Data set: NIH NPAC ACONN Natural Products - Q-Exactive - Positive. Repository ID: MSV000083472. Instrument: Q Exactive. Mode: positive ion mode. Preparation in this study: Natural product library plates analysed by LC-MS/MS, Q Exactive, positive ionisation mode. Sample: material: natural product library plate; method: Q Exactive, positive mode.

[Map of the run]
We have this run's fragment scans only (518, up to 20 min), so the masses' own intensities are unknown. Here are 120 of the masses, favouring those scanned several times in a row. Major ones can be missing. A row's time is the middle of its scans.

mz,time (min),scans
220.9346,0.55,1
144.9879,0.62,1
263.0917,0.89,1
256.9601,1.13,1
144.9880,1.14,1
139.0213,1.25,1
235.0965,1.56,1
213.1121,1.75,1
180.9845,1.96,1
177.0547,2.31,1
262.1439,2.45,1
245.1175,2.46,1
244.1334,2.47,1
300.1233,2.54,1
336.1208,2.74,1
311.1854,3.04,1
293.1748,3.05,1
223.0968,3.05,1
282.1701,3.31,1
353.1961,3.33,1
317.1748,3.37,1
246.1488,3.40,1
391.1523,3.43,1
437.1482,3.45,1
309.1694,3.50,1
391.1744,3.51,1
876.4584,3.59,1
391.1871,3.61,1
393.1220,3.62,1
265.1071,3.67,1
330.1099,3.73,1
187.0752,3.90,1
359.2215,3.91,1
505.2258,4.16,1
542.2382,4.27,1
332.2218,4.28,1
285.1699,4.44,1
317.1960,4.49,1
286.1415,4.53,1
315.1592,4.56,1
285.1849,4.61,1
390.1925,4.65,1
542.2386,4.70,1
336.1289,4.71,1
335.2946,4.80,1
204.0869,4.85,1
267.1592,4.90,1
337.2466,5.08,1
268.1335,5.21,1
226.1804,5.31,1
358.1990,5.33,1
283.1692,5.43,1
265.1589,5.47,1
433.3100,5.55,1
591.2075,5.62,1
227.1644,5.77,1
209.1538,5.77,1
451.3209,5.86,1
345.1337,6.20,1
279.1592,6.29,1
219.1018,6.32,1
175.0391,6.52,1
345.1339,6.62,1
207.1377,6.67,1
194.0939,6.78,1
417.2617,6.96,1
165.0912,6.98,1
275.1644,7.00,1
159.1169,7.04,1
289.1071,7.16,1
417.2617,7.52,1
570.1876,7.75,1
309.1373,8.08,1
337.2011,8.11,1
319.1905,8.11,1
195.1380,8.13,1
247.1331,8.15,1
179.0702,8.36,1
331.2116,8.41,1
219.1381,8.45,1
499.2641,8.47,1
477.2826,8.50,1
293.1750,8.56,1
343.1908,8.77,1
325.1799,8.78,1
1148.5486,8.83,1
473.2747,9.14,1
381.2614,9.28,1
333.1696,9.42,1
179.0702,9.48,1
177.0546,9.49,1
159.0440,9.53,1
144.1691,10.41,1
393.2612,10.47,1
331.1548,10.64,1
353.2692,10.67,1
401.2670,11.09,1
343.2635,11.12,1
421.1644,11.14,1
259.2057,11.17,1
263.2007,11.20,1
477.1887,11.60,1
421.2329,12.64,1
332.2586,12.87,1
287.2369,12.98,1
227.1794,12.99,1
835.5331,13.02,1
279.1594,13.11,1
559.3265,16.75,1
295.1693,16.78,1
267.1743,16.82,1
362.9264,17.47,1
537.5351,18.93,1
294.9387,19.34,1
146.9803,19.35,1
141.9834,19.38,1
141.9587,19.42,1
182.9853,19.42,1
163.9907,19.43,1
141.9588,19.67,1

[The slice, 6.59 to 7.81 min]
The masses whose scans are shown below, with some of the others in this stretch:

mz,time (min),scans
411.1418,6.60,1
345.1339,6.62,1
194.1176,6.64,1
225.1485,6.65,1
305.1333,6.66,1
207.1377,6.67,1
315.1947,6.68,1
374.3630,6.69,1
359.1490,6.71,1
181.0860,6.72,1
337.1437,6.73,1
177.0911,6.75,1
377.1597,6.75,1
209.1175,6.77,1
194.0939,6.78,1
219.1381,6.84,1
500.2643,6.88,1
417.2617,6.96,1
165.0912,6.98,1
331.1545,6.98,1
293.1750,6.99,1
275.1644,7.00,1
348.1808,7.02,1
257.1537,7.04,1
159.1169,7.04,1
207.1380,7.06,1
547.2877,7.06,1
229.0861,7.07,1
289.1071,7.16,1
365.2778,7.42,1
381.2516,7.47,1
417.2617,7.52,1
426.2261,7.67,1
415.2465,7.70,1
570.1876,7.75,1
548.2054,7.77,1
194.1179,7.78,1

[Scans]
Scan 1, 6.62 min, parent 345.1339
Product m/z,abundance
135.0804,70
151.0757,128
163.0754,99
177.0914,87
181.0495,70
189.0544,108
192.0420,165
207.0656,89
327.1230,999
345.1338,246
C19H21O6+; most likely C19H20O6 as [M+H]+. No structure assigned.
Annotated peaks: 345.1338: precursor | 327.1230: C19H19O5+ | 207.0656: C11H11O4+ | 192.0420: C10H8O4+• | 189.0544: C11H9O3+ | 181.0495: C9H9O4+ | 177.0914: C11H13O2+ | 163.0754: C10H11O2+ | 151.0757: C9H11O2+ | 135.0804: C9H11O+

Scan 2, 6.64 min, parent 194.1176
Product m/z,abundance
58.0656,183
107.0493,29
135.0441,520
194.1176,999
Tentatively (4-carboxyphenyl)methyl-trimethylazanium, C[N+](C)(C)Cc1ccc(C(=O)O)cc1 (C11H16NO2, [M]+).
Chance of each structure for C11H16NO2 [M]+: (4-carboxyphenyl)methyl-trimethylazanium, C[N+](C)(C)Cc1ccc(C(=O)O)cc1: 0.58 | (3-carboxyphenyl)methyl-trimethylazanium, C[N+](C)(C)Cc1cccc(C(=O)O)c1: 0.06 | none of these: 0.36
Annotated peaks: 194.1176: precursor | 135.0441: C8H7O2+ | 107.0493: C7H7O+ | 58.0656: C3H8N+

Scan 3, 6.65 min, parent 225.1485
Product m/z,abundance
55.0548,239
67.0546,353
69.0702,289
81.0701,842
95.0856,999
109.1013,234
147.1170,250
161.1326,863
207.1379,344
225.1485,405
The ion is C13H21O3+.
Annotated peaks: 225.1485: precursor | 207.1379: C13H19O2+ | 161.1326: C12H17+ | 147.1170: C11H15+ | 109.1013: C8H13+ | 95.0856: C7H11+ | 81.0701: C6H9+ | 69.0702: C5H9+ | 67.0546: C5H7+ | 55.0548: C4H7+

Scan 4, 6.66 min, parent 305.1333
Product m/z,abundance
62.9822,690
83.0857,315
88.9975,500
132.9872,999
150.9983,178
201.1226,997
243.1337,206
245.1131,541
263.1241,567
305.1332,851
Losses from the precursor: C2H4O2 to 245.1131. By mass alone: 83.0857 C6H11+.

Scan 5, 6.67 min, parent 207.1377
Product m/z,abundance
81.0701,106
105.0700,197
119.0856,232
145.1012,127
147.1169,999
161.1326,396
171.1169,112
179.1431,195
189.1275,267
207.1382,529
The ion is C13H19O2+.
Annotated peaks: 207.1382: precursor | 189.1275: C13H17O+ | 179.1431: C12H19O+ | 171.1169: C13H15+ | 161.1326: C12H17+ | 147.1169: C11H15+ | 145.1012: C11H13+ | 119.0856: C9H11+ | 105.0700: C8H9+ | 81.0701: C6H9+

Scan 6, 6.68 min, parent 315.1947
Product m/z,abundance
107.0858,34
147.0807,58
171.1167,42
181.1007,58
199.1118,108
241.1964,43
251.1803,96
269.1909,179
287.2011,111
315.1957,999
Tentatively sphaeropsidin C, C=CC1(C)C=C2C(=O)CC3C(C)(C)CCCC3(C(=O)O)C2(O)CC1 or a related isomer (C20H28O4, [M+H-H2O]+).
Chance of each structure for C20H28O4 [M+H-H2O]+: sphaeropsidin C, C=CC1(C)C=C2C(=O)CC3C(C)(C)CCCC3(C(=O)O)C2(O)CC1: 0.41 | CC(C)(O)c1ccc2c(c1)C(O)CC1C(C)(C(=O)O)CCCC21C: 0.20 | gibberellin A53 aldehyde, C=C1CC23CC1(O)CCC2C1(C)CCCC(C)(C(=O)O)C1C3C=O: 0.07 | 9-Hydroxy-15-oxokaur-16-en-19-oic acid, C=C1C(=O)C23CCC4C(C)(C(=O)O)CCCC4(C)C2(O)CCC1C3: 0.06 | C=C1C(=O)C23CCC4C(C)(C(=O)O)CCCC4(C)C2C(O)CC1C3: 0.06 | none of these: 0.20
Annotated peaks: 315.1957: precursor | 287.2011: C19H27O2+ | 269.1909: C19H25O+ | 251.1803: C19H23+ | 199.1118: C14H15O+ | 181.1007: C14H13+ | 171.1167: C13H15+ | 147.0807: C10H11O+ | 107.0858: C8H11+

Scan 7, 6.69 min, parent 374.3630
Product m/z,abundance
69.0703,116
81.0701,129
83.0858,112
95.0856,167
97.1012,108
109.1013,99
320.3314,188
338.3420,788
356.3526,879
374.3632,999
C22H48NO3+; most likely C22H47NO3 as [M+H]+. No structure assigned.
Annotated peaks: 374.3632: precursor | 356.3526: C22H46NO2+ | 338.3420: C22H44NO+ | 320.3314: C22H42N+ | 109.1013: C8H13+ | 97.1012: C7H13+ | 95.0856: C7H11+ | 83.0858: C6H11+ | 81.0701: C6H9+ | 69.0703: C5H9+

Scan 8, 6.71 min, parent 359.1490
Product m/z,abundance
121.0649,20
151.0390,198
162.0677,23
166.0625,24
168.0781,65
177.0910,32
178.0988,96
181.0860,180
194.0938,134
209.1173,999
The ion is C20H23O6+.
Chance of each structure for C20H24O7 [M+H-H2O]+: COc1cc(C(=O)O)ccc1OC(C)Cc1cc(OC)c(OC)c(OC)c1: 0.22 | none of these: 0.78
Annotated peaks: 209.1173: C12H17O3+ | 194.0938: C11H14O3+• | 181.0860: C10H13O3+ | 151.0390: C8H7O3+

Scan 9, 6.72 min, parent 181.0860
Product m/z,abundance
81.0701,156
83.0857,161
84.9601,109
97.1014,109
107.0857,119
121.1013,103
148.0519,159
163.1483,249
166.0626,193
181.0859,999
The ion is C10H13O3+.
Chance of each structure for C10H14O4 [M+H-H2O]+: 3,4,5-Trimethoxybenzyl alcohol, COc1cc(CO)cc(OC)c1OC: 0.23 | none of these: 0.77
Annotated peaks: 181.0859: precursor | 166.0626: C9H10O3+• | 148.0519: C9H8O2+• | 107.0857: C8H11+ | 97.1014: C7H13+ | 83.0857: C6H11+ | 81.0701: C6H9+

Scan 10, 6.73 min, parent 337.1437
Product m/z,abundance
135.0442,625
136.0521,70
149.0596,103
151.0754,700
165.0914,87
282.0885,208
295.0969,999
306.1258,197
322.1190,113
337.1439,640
The ion is C21H21O4+.
Annotated peaks: 337.1439: precursor | 322.1190: C20H18O4+• | 306.1258: C20H18O3+• | 295.0969: C18H15O4+ | 282.0885: C17H14O4+• | 165.0914: C10H13O2+ | 151.0754: C9H11O2+ | 149.0596: C9H9O2+ | 135.0442: C8H7O2+

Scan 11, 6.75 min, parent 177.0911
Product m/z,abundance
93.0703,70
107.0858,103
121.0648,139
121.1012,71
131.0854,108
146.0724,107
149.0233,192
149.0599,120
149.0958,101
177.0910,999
The ion is C11H13O2+.
Annotated peaks: 177.0910: precursor | 149.0958: C10H13O+ | 149.0599: C9H9O2+ | 146.0724: C10H10O+• | 131.0854: C10H11+ | 121.1012: C9H13+ | 121.0648: C8H9O+ | 107.0858: C8H11+ | 93.0703: C7H9+

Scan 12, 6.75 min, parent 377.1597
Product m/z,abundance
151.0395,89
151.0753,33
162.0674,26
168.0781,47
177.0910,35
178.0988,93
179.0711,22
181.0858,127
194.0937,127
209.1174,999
C20H24O7, seen as [M+H]+. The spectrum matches 3-methoxy-4-[1-(3,4,5-trimethoxyphenyl)propan-2-yloxy]benzoic acid, COc1cc(C(=O)O)ccc1OC(C)Cc1cc(OC)c(OC)c(OC)c1 (MSI level 2).
Annotated peaks: 209.1174: C12H17O3+ (*C(C)Cc1cc(OC)c(OC)c(OC)c1) | 194.0937: C11H14O3+• | 181.0858: C10H13O3+ (*Cc1cc(OC)c(OC)c(OC)c1) | 179.0711: C10H11O3+ | 177.0910: C11H13O2+ | 151.0753: C9H11O2+ | 151.0395: C8H7O3+ (*c1ccc(C(=O)O)cc1OC)

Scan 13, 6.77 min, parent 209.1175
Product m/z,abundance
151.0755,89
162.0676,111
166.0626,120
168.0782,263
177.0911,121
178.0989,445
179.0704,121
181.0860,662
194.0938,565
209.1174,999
The ion is C12H17O3+.
Annotated peaks: 209.1174: precursor | 194.0938: C11H14O3+• | 181.0860: C10H13O3+ | 179.0704: C10H11O3+ | 178.0989: C11H14O2+• | 177.0911: C11H13O2+ | 168.0782: C9H12O3+• | 166.0626: C9H10O3+• | 162.0676: C10H10O2+• | 151.0755: C9H11O2+

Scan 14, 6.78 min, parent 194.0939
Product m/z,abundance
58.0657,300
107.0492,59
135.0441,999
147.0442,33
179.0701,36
Tentative composition C9H12N3O2+.
Annotated peaks: 135.0441: C8H7O2+ | 107.0492: C7H7O+ | 58.0657: C3H8N+

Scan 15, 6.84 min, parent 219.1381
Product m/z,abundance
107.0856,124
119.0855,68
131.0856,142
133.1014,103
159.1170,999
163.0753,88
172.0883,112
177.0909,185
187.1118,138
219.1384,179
The ion is C14H19O2+.
Annotated peaks: 219.1384: precursor | 187.1118: C13H15O+ | 177.0909: C11H13O2+ | 172.0883: C12H12O+• | 163.0753: C10H11O2+ | 159.1170: C12H15+ | 133.1014: C10H13+ | 131.0856: C10H11+ | 119.0855: C9H11+ | 107.0856: C8H11+

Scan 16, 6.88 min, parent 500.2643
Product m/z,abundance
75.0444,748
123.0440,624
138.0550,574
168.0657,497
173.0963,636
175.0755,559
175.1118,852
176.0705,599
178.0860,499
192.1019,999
Tentative composition C28H38NO7+.
Annotated peaks: 192.1019: C11H14NO2+ | 178.0860: C10H12NO2+ | 176.0705: C10H10NO2+ | 175.1118: C12H15O+ | 175.0755: C11H11O2+ | 173.0963: C12H13O+ | 168.0657: C8H10NO3+ | 123.0440: C7H7O2+ | 75.0444: C3H7O2+

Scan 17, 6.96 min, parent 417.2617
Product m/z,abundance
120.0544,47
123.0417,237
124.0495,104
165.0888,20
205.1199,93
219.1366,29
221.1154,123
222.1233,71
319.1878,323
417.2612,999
Tentative composition C23H38NaO5+.
Annotated peaks: 417.2612: precursor | 319.1878: C17H28NaO4+ | 221.1154: C11H18NaO3+ | 219.1366: C12H20NaO2+ | 205.1199: C11H18NaO2+ | 165.0888: C8H14NaO2+ | 123.0417: C5H8NaO2+

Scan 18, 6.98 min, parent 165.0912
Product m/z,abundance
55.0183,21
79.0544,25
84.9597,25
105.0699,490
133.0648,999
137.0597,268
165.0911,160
The ion is C10H13O2+. Likely class: Phenols.
Annotated peaks: 165.0911: precursor | 137.0597: C8H9O2+ | 133.0648: C9H9O+ | 105.0699: C8H9+

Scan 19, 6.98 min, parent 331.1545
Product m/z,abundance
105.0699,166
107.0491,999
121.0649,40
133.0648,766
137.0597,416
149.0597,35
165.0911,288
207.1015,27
C19H23O5+; most likely C19H22O5 as [M+H]+. No structure assigned.
Annotated peaks: 165.0911: C10H13O2+ | 137.0597: C8H9O2+ | 133.0648: C9H9O+ | 107.0491: C7H7O+ | 105.0699: C8H9+

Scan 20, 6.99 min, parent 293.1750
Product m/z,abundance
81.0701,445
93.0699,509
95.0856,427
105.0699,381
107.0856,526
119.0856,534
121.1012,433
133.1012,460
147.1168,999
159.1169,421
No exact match. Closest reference: 3-HYDROXY-4-(SUCCIN-2-YL)-CARYOLANE delta-LACTONE, CC12CCC3C(CC3(C)C)C3(C1)OC(=O)CC(C(=O)O)C3CC2 ([M+H]+ 321.2060), shifted by -28.0313 (-C2H4). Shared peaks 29, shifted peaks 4. Formula C17H24O4, [M+H]+. The formula is firmer than the structure.
Annotated peaks: 159.1169: C12H15+ | 147.1168: C11H15+ | 133.1012: C10H13+ | 121.1012: C9H13+ | 119.0856: C9H11+ | 107.0856: C8H11+ | 105.0699: C8H9+ | 95.0856: C7H11+ | 93.0699: C7H9+ | 81.0701: C6H9+

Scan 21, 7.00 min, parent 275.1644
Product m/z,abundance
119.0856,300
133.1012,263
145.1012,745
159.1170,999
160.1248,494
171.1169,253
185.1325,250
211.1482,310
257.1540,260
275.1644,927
Comes out with scan 20, and the two masses fit one molecule, C17H24O4, as [M+H]+ there and [M+H-H2O]+ here. That would make the ion C17H23O3+.
Annotated peaks: 275.1644: precursor | 257.1540: C17H21O2+ | 211.1482: C16H19+ | 185.1325: C14H17+ | 171.1169: C13H15+ | 159.1170: C12H15+ | 145.1012: C11H13+ | 133.1012: C10H13+ | 119.0856: C9H11+

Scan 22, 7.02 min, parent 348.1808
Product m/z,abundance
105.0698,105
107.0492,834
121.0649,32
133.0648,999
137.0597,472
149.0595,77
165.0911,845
Comes out with scan 19, and together they fit one molecule, C19H22O5, as [M+H]+ there and [M+NH4]+ here. That would make the ion C19H26NO5+.
Chance of each structure for C19H22O5 [M+NH4]+: COc1cc(CCCOC(=O)CCc2ccc(O)cc2)ccc1O: 0.26 | none of these: 0.74
Annotated peaks: 165.0911: C10H13O2+ | 149.0595: C9H9O2+ | 137.0597: C8H9O2+ | 133.0648: C9H9O+ | 107.0492: C7H7O+ | 105.0698: C8H9+

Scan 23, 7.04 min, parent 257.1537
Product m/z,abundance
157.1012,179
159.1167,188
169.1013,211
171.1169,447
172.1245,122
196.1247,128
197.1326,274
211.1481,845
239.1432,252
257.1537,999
Appears at about the same time as scan 20, and together they fit one molecule, C17H24O4, as [M+H]+ there and [M+H-2H2O]+ here. So this ion is probably C17H21O2+.
Annotated peaks: 257.1537: precursor | 239.1432: C17H19O+ | 211.1481: C16H19+ | 197.1326: C15H17+ | 196.1247: C15H16+• | 172.1245: C13H16+• | 171.1169: C13H15+ | 169.1013: C13H13+ | 159.1167: C12H15+ | 157.1012: C12H13+

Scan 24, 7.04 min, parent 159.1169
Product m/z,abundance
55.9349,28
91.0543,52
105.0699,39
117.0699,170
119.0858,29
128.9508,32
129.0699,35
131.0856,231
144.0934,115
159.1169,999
The ion is C12H15+. May be an in-source fragment.
Annotated peaks: 159.1169: precursor | 144.0934: C11H12+• | 131.0856: C10H11+ | 129.0699: C10H9+ | 119.0858: C9H11+ | 117.0699: C9H9+ | 105.0699: C8H9+ | 91.0543: C7H7+

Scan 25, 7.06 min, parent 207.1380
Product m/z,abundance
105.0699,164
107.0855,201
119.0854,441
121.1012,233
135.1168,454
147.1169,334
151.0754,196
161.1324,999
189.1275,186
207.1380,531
The ion is C13H19O2+.
Annotated peaks: 207.1380: precursor | 189.1275: C13H17O+ | 161.1324: C12H17+ | 151.0754: C9H11O2+ | 147.1169: C11H15+ | 135.1168: C10H15+ | 121.1012: C9H13+ | 119.0854: C9H11+ | 107.0855: C8H11+ | 105.0699: C8H9+

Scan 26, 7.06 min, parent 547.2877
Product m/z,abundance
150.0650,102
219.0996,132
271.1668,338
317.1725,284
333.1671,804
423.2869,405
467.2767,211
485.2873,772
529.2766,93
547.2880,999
Tentatively CC=C(C)CC(C=C(C)C(O)C(C)C=C(C)C(O)C(C)C=CC(O)CC=CC(O)C(O)C(=O)O)C(=O)O or a related isomer (C28H44O9, [M+Na]+).
Chance of each structure for C28H44O9 [M+Na]+: CC=C(C)CC(C=C(C)C(O)C(C)C=C(C)C(O)C(C)C=CC(O)CC=CC(O)C(O)C(=O)O)C(=O)O: 0.35 | none of these: 0.65
Annotated peaks: 547.2880: precursor | 529.2766: C28H42NaO8+ | 485.2873: C27H42NaO6+ | 467.2767: C27H40NaO5+ | 423.2869: C26H40NaO3+ | 333.1671: C17H26NaO5+ | 317.1725: C17H26NaO4+ | 271.1668: C16H24NaO2+ | 219.0996: C11H16NaO3+

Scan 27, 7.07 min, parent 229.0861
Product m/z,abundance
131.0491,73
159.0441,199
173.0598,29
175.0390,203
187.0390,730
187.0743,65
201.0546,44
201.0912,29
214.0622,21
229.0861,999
The ion is C14H13O3+.
Annotated peaks: 229.0861: precursor | 201.0546: C12H9O3+ | 187.0390: C11H7O3+ | 175.0390: C10H7O3+ | 159.0441: C10H7O2+ | 131.0491: C9H7O+

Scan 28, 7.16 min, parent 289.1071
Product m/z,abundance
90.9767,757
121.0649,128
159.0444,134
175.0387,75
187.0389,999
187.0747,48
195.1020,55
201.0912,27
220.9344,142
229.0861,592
C16H17O5+; most likely C16H16O5 as [M+H]+. No structure assigned.
Chance of each structure for C16H16O5 [M+H]+: CC(=O)OC(C)(C)C1Cc2c(ccc3ccc(=O)oc23)O1: 0.44 | Marmesin acetate, CC(=O)OC(C)(C)C1Cc2cc3ccc(=O)oc3cc2O1: 0.26 | none of these: 0.30
Annotated peaks: 229.0861: C14H13O3+ | 187.0747: C12H11O2+ | 187.0389: C11H7O3+ | 175.0387: C10H7O3+ | 159.0444: C10H7O2+ | 121.0649: C8H9O+

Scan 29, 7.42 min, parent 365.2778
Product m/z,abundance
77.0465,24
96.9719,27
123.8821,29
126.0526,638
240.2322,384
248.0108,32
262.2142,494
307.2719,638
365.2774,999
[M+Na]+ of C19H38N2O3: Lauramidopropyl betaine, CCCCCCCCCCCC(=O)NCCC[N+](C)(C)CC(=O)[O-], or an isomer much like it.
Annotated peaks: 365.2774: precursor | 307.2719: C17H36N2NaO+ | 262.2142: C15H29NNaO+ | 240.2322: C15H30NO+ | 126.0526: C4H9NNaO2+

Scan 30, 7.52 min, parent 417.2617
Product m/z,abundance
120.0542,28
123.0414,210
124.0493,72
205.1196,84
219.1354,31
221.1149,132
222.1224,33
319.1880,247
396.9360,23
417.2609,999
Tentative composition C23H38NaO5+.
Annotated peaks: 417.2609: precursor | 319.1880: C17H28NaO4+ | 221.1149: C11H18NaO3+ | 219.1354: C12H20NaO2+ | 205.1196: C11H18NaO2+ | 123.0414: C5H8NaO2+

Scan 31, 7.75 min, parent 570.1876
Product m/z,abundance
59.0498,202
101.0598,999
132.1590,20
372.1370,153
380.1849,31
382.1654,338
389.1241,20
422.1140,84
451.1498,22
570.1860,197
By mass alone: 101.0598 C5H9O2+. Ranked ion formulas (unconfirmed): C31H28N3O8+ 0.21.

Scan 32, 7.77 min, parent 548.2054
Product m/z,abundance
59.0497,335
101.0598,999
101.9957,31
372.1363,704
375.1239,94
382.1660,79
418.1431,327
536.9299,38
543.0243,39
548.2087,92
By mass alone: 101.0598 C5H9O2+, 59.0497 C3H7O+.

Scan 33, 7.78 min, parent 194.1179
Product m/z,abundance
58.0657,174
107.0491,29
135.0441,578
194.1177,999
Tentatively (4-carboxyphenyl)methyl-trimethylazanium, C[N+](C)(C)Cc1ccc(C(=O)O)cc1 (C11H16NO2, [M]+).
Chance of each structure for C11H16NO2 [M]+: (4-carboxyphenyl)methyl-trimethylazanium, C[N+](C)(C)Cc1ccc(C(=O)O)cc1: 0.58 | (3-carboxyphenyl)methyl-trimethylazanium, C[N+](C)(C)Cc1cccc(C(=O)O)c1: 0.06 | none of these: 0.36
Annotated peaks: 194.1177: precursor | 135.0441: C8H7O2+ | 107.0491: C7H7O+ | 58.0657: C3H8N+

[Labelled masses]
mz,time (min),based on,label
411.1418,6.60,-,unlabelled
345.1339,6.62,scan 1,probably C19H20O6 [M+H]+
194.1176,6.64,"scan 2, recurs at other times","tentatively (4-carboxyphenyl)methyl-trimethylazanium, C11H16NO2 [M]+, usually a lab contaminant (perhaps background, or a peak's tail)"
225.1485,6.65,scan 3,C13H21O3+
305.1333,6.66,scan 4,unlabelled
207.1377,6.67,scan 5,C13H19O2+
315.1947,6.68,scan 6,"tentatively sphaeropsidin C or an isomer, C20H28O4 [M+H-H2O]+"
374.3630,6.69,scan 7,probably C22H47NO3 [M+H]+
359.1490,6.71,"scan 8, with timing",probably [M+H-H2O]+ of the molecule that gives 377.1597 (C20H24O7)
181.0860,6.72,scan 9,C10H13O3+
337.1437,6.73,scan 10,C21H21O4+
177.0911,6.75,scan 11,C11H13O2+
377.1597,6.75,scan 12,"putatively 3-methoxy-4-[1-(3,4,5-trimethoxyphenyl)propan-2-yloxy]benzoic acid, C20H24O7 [M+H]+"
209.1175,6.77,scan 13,C12H17O3+
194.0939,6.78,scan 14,tentatively C9H12N3O2+
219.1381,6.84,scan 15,C14H19O2+
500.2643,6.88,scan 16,tentatively C28H38NO7+
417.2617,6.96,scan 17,tentatively C23H38NaO5+
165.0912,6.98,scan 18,C10H13O2+
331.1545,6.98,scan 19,probably C19H22O5 [M+H]+
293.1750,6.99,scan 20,probably C17H24O4 [M+H]+
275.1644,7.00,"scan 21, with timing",probably [M+H-H2O]+ of the molecule that gives 293.1750 (C17H24O4)
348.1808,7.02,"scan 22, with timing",probably [M+NH4]+ of the molecule that gives 331.1545 (C19H22O5)
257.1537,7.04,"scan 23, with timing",probably [M+H-2H2O]+ of the molecule that gives 293.1750 (C17H24O4)
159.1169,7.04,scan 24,C12H15+
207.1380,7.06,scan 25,C13H19O2+
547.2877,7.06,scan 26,"tentatively CC=C(C)CC(C=C(C)C(O)C(C)C=C(C)C(O)C(C)C=CC(O)CC=CC(O)C(O)C(=O)O)C(=O)O or an isomer, C28H44O9 [M+Na]+"
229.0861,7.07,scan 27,C14H13O3+
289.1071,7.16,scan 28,probably C16H16O5 [M+H]+
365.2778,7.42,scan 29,"Lauramidopropyl betaine or an isomer, C19H38N2O3 [M+Na]+, usually a lab contaminant"
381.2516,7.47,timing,"probably [M+K]+ of the molecule that gives 365.2778 (Lauramidopropyl betaine or an isomer), usually a lab contaminant"
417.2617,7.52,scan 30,tentatively C23H38NaO5+
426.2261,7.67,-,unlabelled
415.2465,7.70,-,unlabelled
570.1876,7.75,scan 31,unlabelled
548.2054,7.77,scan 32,unlabelled
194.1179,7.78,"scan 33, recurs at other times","tentatively (4-carboxyphenyl)methyl-trimethylazanium, C11H16NO2 [M]+, usually a lab contaminant (perhaps background, or a peak's tail)"

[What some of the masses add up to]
- At 6.75 min, 2 masses probably come from one molecule, putatively 3-methoxy-4-[1-(3,4,5-trimethoxyphenyl)propan-2-yloxy]benzoic acid (C20H24O7): 377.1597 [M+H]+ and 359.1490 [M+H-H2O]+.
- At 6.98 min, 2 masses probably come from one molecule, C19H22O5: 331.1545 [M+H]+ and 348.1808 [M+NH4]+.
- At 6.99 min, 3 masses probably come from one molecule, C17H24O4: 293.1750 [M+H]+, 275.1644 [M+H-H2O]+ and 257.1537 [M+H-2H2O]+.
- At 7.42 min, 2 masses probably come from one molecule, Lauramidopropyl betaine or an isomer (C19H38N2O3), usually a lab contaminant: 365.2778 [M+Na]+ and 381.2516 [M+K]+.